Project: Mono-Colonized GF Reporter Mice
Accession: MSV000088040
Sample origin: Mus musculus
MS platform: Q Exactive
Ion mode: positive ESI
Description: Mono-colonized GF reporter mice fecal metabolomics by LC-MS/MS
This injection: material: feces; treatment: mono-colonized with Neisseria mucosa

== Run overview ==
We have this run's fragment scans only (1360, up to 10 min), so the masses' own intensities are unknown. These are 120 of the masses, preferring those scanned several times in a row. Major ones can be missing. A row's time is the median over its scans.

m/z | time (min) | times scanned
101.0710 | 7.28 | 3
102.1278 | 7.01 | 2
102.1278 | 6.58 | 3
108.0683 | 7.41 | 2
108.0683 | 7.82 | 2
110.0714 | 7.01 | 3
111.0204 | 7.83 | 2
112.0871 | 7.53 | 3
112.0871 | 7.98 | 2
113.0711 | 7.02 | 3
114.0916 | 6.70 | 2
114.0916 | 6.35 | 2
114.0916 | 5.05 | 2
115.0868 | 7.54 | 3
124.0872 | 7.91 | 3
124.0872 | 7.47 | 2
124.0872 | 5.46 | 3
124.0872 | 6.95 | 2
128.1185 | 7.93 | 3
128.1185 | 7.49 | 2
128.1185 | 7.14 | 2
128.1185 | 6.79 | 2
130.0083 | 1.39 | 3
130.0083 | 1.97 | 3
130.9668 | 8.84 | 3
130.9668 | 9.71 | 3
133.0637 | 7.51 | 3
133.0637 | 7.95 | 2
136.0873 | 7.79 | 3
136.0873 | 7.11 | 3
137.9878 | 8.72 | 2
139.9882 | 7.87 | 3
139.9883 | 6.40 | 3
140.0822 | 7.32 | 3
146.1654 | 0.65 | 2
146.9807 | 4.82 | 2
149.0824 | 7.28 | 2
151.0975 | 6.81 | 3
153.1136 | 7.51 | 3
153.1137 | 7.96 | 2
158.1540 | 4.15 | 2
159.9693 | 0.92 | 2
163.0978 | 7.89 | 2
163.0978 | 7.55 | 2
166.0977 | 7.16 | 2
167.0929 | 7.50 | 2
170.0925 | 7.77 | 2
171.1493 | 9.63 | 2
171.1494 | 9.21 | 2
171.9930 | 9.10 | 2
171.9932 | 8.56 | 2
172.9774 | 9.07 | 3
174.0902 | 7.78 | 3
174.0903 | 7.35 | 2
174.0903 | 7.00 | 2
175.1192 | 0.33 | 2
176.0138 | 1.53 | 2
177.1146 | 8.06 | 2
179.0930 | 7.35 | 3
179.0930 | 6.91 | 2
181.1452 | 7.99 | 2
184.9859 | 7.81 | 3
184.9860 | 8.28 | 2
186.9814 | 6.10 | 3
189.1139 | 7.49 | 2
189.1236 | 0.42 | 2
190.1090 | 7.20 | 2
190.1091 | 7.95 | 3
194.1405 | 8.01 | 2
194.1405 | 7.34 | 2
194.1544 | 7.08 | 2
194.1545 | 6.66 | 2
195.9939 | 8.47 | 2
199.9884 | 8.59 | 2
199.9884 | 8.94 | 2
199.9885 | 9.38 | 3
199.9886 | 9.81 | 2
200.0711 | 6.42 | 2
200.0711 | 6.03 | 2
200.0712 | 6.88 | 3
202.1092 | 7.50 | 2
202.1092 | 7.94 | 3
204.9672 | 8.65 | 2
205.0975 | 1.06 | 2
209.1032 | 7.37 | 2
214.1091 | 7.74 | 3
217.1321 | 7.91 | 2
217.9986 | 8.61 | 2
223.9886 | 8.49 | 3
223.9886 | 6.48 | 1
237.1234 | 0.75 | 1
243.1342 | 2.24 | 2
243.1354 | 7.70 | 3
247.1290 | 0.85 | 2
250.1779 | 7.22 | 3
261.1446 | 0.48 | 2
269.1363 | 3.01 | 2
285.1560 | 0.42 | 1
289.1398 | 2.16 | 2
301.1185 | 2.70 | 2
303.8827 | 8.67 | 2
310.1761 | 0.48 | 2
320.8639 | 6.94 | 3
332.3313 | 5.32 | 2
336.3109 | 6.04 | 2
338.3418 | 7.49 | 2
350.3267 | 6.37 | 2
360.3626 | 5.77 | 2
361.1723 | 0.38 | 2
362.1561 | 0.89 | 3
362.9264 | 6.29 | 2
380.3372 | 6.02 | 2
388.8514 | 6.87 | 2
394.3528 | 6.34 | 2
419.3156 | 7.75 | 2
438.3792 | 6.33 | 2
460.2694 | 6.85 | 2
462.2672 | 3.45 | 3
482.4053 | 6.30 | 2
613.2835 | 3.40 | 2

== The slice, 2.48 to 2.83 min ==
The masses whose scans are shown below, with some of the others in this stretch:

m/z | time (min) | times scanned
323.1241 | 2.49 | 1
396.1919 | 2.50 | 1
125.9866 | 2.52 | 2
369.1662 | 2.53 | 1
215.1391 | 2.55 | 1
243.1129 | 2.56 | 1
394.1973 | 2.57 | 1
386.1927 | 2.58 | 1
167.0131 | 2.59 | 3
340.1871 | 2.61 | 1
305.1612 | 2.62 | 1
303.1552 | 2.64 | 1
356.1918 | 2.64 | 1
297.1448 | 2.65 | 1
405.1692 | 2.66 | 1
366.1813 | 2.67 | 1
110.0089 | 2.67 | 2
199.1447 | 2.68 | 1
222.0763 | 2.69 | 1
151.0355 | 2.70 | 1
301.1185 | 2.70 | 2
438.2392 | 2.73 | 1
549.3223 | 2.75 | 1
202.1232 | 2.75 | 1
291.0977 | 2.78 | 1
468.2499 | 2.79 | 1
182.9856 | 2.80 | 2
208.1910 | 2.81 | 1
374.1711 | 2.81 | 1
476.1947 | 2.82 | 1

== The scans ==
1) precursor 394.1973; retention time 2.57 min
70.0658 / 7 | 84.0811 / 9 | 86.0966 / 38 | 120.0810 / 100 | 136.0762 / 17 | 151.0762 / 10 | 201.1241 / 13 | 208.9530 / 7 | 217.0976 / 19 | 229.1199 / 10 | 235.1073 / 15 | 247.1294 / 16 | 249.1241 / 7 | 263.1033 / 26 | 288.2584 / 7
Likely formula C19H27N3O6 ([M+H]+, ion C19H28N3O6+). Likely class: Polypeptides.
Structure candidates for C19H27N3O6 [M+H]+, most likely first:
0.19 Phe-Asp-Ile, CCC(C)C(NC(=O)C(CC(=O)O)NC(=O)C(N)Cc1ccccc1)C(=O)O
0.13 Phe-Asp-Leu, CC(C)CC(NC(=O)C(CC(=O)O)NC(=O)C(N)Cc1ccccc1)C(=O)O
0.68 other
Peaks:
70.0658 C4H8N+
84.0811 C5H10N+
86.0966 C5H12N+
120.0810 C8H10N+
136.0762 C8H10NO+
151.0762 C9H11O2+
201.1241 C9H17N2O3+ (C10H11NO3 lost)
217.0976 C12H13N2O2+ (C7H15NO4 lost)
235.1073 C12H15N2O3+ (C7H13NO3 lost)
247.1294 C10H19N2O5+ (C9H9NO lost)
249.1241 C13H17N2O3+ (C6H11NO3 lost)
263.1033 C13H15N2O4+ (C6H13NO2 lost)

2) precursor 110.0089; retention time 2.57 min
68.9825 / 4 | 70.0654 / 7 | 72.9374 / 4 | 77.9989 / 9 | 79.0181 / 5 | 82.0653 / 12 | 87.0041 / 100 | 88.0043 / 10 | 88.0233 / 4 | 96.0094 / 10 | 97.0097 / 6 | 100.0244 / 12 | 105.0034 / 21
Reads as magnesium adduct ion (MgC3H4NO2+).

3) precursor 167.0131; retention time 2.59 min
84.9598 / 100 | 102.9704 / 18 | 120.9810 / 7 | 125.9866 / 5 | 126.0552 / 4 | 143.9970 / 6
Reads as inorganic or metal-containing ion.

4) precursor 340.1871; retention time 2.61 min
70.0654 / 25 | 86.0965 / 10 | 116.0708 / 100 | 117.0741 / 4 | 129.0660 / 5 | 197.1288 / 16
Tentatively CCC(C)C(NC(=O)C1CCC(=O)N1)C(=O)N1CCCC1C(=O)O or a related isomer (C16H25N3O5, [M+H]+).
Peaks:
70.0654 C4H8N+
86.0965 C5H12N+
116.0708 C5H10NO2+
129.0660 C5H9N2O2+
197.1288 C10H17N2O2+ (C6H9NO3 lost)

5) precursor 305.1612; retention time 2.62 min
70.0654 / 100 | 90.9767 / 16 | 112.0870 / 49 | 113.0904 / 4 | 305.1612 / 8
Formula candidates: C15H21N4O3+, score 0.66. If right, neutral C15H20N4O3, [M+H]+. If C15H21N4O3+: assigned ions: 112.0870 C5H10N3+, 70.0654 C4H8N+.

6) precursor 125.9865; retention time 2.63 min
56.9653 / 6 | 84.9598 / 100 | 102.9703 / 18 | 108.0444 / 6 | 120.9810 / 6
Reads as calcium adduct ion (CaC3H4NO2+).

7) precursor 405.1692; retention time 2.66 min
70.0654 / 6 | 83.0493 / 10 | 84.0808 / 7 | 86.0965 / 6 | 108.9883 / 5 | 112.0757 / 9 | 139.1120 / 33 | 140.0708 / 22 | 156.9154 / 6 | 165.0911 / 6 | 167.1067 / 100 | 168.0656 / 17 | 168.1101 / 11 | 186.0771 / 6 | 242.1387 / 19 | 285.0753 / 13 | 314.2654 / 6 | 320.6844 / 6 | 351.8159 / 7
Small ions: 168.0656 C8H10NO3+, 140.0708 C7H10NO2+, 139.1120 C9H15O+, 112.0757 C6H10NO+, 86.0965 C5H12N+, 84.0808 C5H10N+, 83.0493 C5H7O+, 70.0654 C4H8N+. Formula candidates: C17H29N2O7S+, score 0.20.

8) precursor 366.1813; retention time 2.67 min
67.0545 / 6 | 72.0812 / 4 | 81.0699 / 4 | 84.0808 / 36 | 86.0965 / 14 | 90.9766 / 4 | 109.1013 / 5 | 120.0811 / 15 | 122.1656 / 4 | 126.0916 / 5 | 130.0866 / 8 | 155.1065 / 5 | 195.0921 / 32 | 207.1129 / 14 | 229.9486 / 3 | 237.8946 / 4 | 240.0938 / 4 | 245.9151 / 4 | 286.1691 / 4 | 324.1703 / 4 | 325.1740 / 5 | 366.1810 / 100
Best ion formula, uncertain: C21H24N3O3+.
Structure candidates for C21H23N3O3 [M+H]+, most likely first:
0.12 CC(=O)NC(CCCCNc1c2ccccc2nc2ccccc12)C(=O)O (in silico)
0.88 other
Peaks:
67.0545 C5H7+
72.0812 C4H10N+
81.0699 C6H9+
84.0808 C5H10N+
86.0965 C5H12N+
109.1013 C8H13+
120.0811 C8H10N+
126.0916 C7H12NO+
130.0866 C6H12NO2+
155.1065 C9H15O2+
195.0921 C13H11N2+ (C8H13NO3 lost)
207.1129 C11H15N2O2+ (C10H9NO lost)
240.0938 C19H12+•
286.1691 C17H22N2O2+•
324.1703 C19H22N3O2+ (C2H2O lost)
366.1810 C21H24N3O3+ precursor

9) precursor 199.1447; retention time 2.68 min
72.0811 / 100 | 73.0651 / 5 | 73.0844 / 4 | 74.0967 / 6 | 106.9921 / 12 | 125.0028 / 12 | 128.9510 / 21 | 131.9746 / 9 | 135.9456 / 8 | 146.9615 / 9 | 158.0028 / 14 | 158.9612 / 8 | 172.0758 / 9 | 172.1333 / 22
Best ion formula, uncertain: C10H19N2O2+.
Peaks:
72.0811 C4H10N+ (C6H9NO2 lost)
73.0651 C4H9O+ (C6H10N2O lost)
74.0967 C4H12N+ (C6H7NO2 lost)
172.1333 C9H18NO2+ (HCN lost)

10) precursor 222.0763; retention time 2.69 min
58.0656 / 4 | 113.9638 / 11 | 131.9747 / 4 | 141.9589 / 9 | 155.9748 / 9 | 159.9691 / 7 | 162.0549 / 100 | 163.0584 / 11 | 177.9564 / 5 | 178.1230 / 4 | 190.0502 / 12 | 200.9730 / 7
Likely formula C11H11NO4 ([M+H]+, ion C11H12NO4+).
Peaks:
58.0656 C3H8N+ (C8H4O4 lost)
162.0549 C9H8NO2+ (C2H4O2 lost)
190.0502 C10H8NO3+ (CH4O lost)

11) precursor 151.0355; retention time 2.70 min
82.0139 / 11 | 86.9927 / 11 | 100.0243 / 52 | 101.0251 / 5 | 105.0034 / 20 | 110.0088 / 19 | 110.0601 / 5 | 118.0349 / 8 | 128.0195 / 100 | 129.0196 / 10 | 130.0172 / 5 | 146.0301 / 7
Reads as magnesium adduct ion (MgC5H7N2O2+).

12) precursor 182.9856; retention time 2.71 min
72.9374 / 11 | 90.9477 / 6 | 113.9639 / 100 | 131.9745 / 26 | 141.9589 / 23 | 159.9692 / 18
Reads as inorganic or metal-containing ion.

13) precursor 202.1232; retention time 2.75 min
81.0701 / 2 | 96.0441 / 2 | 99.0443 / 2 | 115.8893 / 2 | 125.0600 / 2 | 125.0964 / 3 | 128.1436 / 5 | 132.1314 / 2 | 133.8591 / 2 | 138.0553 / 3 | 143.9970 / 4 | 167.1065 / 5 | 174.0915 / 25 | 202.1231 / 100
Ion formula C13H16NO+; adduct and structure open. A better scan would help confirm this.
Structure candidates, most likely first:
0.28 6-ethoxy-2,4-dimethylquinoline, CCOc1ccc2nc(C)cc(C)c2c1 as [M+H]+
0.03 6-ethoxy-1,2-dimethylquinolin-1-ium, CCOc1ccc2c(ccc(C)[n+]2C)c1 as [M]+
0.69 other
Peaks:
81.0701 C6H9+ (C7H7NO lost)
96.0441 C5H6NO+ (C8H10 lost)
125.0964 C8H13O+ (C5H3N lost)
174.0915 C11H12NO+ (C2H4 lost)
202.1231 C13H16NO+ precursor

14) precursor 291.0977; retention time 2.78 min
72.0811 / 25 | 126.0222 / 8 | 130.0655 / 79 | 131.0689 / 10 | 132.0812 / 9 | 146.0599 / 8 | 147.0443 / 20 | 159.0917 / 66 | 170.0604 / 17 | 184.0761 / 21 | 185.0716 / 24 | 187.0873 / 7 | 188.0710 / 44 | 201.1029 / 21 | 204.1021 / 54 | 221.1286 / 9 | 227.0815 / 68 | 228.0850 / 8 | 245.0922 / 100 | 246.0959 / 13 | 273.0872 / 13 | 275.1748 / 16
[M+H]+ of C14H14N2O5; best candidate, uncertain: Malonyltryptophan, O=C(O)CC(=O)NC(Cc1c[nH]c2ccccc12)C(=O)O. Likely class: Carboxylic acids and derivatives.
Structure candidates for C14H14N2O5 [M+H]+, most likely first:
0.67 Malonyltryptophan, O=C(O)CC(=O)NC(Cc1c[nH]c2ccccc12)C(=O)O
0.33 other
Peaks:
72.0811 C4H10N+
130.0655 C9H8N+ (C5H7NO5 lost)
132.0812 C9H10N+ (C5H5NO5 lost)
146.0599 C9H8NO+ (C5H7NO4 lost)
147.0443 C9H7O2+ (C5H8N2O3 lost)
159.0917 C10H11N2+ (C4H4O5 lost)
170.0604 C11H8NO+ (C3H7NO4 lost)
184.0761 C12H10NO+ (C2H5NO4 lost)
185.0716 C11H9N2O+ (C3H6O4 lost)
187.0873 C11H11N2O+ (C3H4O4 lost)
188.0710 C11H10NO2+ (C3H5NO3 lost)
201.1029 C12H13N2O+ (C2H2O4 lost)
204.1021 C12H14NO2+ (C2HNO3 lost)
227.0815 C13H11N2O2+ (CH2O2 + H2O lost)
245.0922 C13H13N2O3+ (CH2O2 lost)
273.0872 C14H13N2O4+ (H2O lost)

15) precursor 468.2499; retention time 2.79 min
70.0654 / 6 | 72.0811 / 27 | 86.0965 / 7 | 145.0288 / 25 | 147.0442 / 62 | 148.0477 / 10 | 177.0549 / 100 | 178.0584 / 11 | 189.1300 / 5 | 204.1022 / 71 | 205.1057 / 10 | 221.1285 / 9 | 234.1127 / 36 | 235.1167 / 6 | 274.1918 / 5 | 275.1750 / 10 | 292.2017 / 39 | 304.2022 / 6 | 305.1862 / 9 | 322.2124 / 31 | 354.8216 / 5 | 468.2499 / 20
Likely formula C26H33N3O5 ([M+H]+, ion C26H34N3O5+).
Structure candidates for C26H33N3O5 [M+H]+, most likely first:
0.22 COc1cc(C=CC(=O)NCCCN(CCCCN)C(=O)C=Cc2ccc(O)cc2)ccc1O
0.21 COc1cc(C=CC(=O)N(CCCCN)CCCNC(=O)C=Cc2ccc(O)cc2)ccc1O
0.05 COc1cc(C=CC(=O)N(CCCN)CCCCNC(=O)C=Cc2ccc(O)cc2)ccc1O
0.03 COc1cc(C=CC(=O)NCCCCNCCCNC(=O)C=Cc2ccc(O)cc2)ccc1O
0.49 other
Peaks:
70.0654 C4H8N+
72.0811 C4H10N+
86.0965 C5H12N+
145.0288 C9H5O2+
147.0442 C9H7O2+
177.0549 C10H9O3+
204.1022 C12H14NO2+
221.1285 C12H17N2O2+
234.1127 C13H16NO3+
274.1918 C16H24N3O+ (C10H10O4 lost)
275.1750 C16H23N2O2+ (C10H11NO3 lost)
292.2017 C16H26N3O2+ (C10H8O3 lost)
304.2022 C17H26N3O2+ (C9H8O3 lost)
305.1862 C17H25N2O3+ (C9H9NO2 lost)
322.2124 C17H28N3O3+ (C9H6O2 lost)
468.2499 C26H34N3O5+ precursor

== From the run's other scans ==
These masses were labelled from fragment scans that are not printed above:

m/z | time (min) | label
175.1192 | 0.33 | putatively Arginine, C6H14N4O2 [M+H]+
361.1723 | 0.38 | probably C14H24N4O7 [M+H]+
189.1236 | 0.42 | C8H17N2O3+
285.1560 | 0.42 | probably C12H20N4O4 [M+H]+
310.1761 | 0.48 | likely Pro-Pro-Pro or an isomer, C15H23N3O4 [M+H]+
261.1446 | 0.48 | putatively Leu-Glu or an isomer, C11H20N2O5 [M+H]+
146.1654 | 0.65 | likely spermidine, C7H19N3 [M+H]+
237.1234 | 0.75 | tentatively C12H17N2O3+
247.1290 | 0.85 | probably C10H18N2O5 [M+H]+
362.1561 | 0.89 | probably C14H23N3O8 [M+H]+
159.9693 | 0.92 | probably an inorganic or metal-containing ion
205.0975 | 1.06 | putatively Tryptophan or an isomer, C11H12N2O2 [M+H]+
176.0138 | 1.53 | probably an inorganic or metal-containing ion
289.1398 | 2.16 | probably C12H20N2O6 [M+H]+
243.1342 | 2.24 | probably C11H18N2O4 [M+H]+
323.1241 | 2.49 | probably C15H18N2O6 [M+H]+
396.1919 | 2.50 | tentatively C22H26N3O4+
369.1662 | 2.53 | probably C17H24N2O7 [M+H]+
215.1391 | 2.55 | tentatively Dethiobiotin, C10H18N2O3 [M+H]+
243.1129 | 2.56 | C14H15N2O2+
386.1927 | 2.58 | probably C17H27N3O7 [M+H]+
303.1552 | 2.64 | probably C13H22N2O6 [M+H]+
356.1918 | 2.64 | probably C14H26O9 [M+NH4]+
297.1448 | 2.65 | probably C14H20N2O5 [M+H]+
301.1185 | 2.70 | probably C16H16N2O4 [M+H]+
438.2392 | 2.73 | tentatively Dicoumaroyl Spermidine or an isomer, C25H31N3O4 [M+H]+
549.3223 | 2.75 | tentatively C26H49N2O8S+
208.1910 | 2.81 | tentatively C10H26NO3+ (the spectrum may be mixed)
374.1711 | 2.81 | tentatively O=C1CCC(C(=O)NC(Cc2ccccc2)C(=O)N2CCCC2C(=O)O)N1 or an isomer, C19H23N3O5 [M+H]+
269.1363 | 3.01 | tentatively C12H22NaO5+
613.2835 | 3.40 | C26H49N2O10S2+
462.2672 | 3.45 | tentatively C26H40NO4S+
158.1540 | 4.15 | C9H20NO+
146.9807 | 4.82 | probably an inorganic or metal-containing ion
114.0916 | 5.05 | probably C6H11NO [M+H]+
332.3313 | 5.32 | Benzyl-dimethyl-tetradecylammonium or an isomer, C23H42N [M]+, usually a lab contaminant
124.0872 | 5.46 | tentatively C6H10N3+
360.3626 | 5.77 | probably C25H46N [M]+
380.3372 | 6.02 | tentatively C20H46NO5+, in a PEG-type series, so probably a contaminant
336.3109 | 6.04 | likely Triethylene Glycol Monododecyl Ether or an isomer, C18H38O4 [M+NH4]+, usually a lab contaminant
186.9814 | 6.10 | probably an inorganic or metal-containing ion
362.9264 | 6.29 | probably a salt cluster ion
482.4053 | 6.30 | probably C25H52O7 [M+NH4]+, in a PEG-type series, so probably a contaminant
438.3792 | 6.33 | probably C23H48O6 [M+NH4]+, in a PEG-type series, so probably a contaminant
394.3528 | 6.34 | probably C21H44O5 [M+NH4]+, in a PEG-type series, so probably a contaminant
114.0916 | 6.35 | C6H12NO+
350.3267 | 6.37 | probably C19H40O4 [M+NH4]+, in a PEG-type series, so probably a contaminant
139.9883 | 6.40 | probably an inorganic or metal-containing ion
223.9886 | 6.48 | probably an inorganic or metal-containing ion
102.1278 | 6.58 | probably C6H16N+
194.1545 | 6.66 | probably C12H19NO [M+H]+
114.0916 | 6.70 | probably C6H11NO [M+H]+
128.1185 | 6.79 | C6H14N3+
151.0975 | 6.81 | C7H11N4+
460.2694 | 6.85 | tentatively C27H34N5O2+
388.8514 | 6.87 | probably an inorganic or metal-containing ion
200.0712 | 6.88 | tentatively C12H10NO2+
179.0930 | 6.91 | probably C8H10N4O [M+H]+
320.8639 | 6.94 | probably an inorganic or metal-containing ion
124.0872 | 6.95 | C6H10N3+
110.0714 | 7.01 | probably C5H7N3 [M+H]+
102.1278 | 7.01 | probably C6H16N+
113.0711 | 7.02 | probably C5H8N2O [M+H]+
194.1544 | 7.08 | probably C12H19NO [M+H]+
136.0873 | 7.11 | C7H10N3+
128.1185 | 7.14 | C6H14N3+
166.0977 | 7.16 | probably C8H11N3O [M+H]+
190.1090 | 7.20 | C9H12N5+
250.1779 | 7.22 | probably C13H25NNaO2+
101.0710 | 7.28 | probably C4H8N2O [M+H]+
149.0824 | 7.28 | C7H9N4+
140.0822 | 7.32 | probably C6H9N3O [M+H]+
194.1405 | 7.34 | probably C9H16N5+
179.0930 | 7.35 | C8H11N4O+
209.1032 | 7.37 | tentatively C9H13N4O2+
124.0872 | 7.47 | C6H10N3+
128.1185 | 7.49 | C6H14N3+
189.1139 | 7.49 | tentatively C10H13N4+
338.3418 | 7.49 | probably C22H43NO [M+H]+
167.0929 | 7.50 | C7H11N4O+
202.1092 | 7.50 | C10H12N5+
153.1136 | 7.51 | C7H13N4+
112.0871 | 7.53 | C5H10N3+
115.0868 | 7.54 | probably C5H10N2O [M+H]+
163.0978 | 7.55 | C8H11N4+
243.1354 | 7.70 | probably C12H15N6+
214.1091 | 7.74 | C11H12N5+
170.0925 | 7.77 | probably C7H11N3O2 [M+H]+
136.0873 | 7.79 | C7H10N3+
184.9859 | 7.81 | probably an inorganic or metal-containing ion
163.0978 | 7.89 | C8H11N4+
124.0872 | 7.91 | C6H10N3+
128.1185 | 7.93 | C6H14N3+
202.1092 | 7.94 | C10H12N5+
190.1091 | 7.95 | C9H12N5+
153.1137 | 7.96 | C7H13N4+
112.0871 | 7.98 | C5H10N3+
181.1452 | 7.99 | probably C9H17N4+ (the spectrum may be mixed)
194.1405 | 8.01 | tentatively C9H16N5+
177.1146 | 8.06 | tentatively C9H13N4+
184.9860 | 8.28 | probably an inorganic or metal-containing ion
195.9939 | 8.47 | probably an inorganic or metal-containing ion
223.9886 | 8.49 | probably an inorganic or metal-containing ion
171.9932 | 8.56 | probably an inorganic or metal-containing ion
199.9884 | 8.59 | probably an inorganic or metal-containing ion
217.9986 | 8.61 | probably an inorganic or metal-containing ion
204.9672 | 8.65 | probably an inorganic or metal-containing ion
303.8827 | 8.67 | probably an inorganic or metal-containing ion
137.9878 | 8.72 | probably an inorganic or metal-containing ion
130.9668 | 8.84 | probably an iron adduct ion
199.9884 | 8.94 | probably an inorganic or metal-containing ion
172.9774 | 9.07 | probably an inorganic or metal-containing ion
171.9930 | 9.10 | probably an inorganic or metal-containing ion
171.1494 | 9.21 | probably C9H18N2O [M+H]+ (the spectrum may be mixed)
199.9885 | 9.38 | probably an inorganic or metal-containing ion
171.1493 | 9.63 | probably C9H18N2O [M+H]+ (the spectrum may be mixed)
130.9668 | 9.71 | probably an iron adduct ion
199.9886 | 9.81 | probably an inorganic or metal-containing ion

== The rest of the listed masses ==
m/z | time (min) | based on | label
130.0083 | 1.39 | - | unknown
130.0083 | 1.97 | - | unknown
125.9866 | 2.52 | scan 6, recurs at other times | probably a calcium adduct ion (perhaps background, or a peak's tail)
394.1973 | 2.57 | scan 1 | probably C19H27N3O6 [M+H]+
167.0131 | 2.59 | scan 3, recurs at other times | probably an inorganic or metal-containing ion (perhaps background, or a peak's tail)
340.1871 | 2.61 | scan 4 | tentatively CCC(C)C(NC(=O)C1CCC(=O)N1)C(=O)N1CCCC1C(=O)O or an isomer, C16H25N3O5 [M+H]+
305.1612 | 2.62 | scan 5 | unknown
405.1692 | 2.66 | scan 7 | unknown
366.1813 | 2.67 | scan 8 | tentatively C21H24N3O3+
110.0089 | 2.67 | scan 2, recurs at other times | probably a magnesium adduct ion (perhaps background, or a peak's tail)
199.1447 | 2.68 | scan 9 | tentatively C10H19N2O2+
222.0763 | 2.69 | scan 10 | probably C11H11NO4 [M+H]+
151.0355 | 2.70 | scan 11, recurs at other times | probably a magnesium adduct ion (perhaps background, or a peak's tail)
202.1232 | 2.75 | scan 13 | probably C13H16NO+
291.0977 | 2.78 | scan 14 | tentatively Malonyltryptophan, C14H14N2O5 [M+H]+
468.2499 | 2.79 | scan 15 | probably C26H33N3O5 [M+H]+
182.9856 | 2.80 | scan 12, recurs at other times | probably an inorganic or metal-containing ion (perhaps background, or a peak's tail)
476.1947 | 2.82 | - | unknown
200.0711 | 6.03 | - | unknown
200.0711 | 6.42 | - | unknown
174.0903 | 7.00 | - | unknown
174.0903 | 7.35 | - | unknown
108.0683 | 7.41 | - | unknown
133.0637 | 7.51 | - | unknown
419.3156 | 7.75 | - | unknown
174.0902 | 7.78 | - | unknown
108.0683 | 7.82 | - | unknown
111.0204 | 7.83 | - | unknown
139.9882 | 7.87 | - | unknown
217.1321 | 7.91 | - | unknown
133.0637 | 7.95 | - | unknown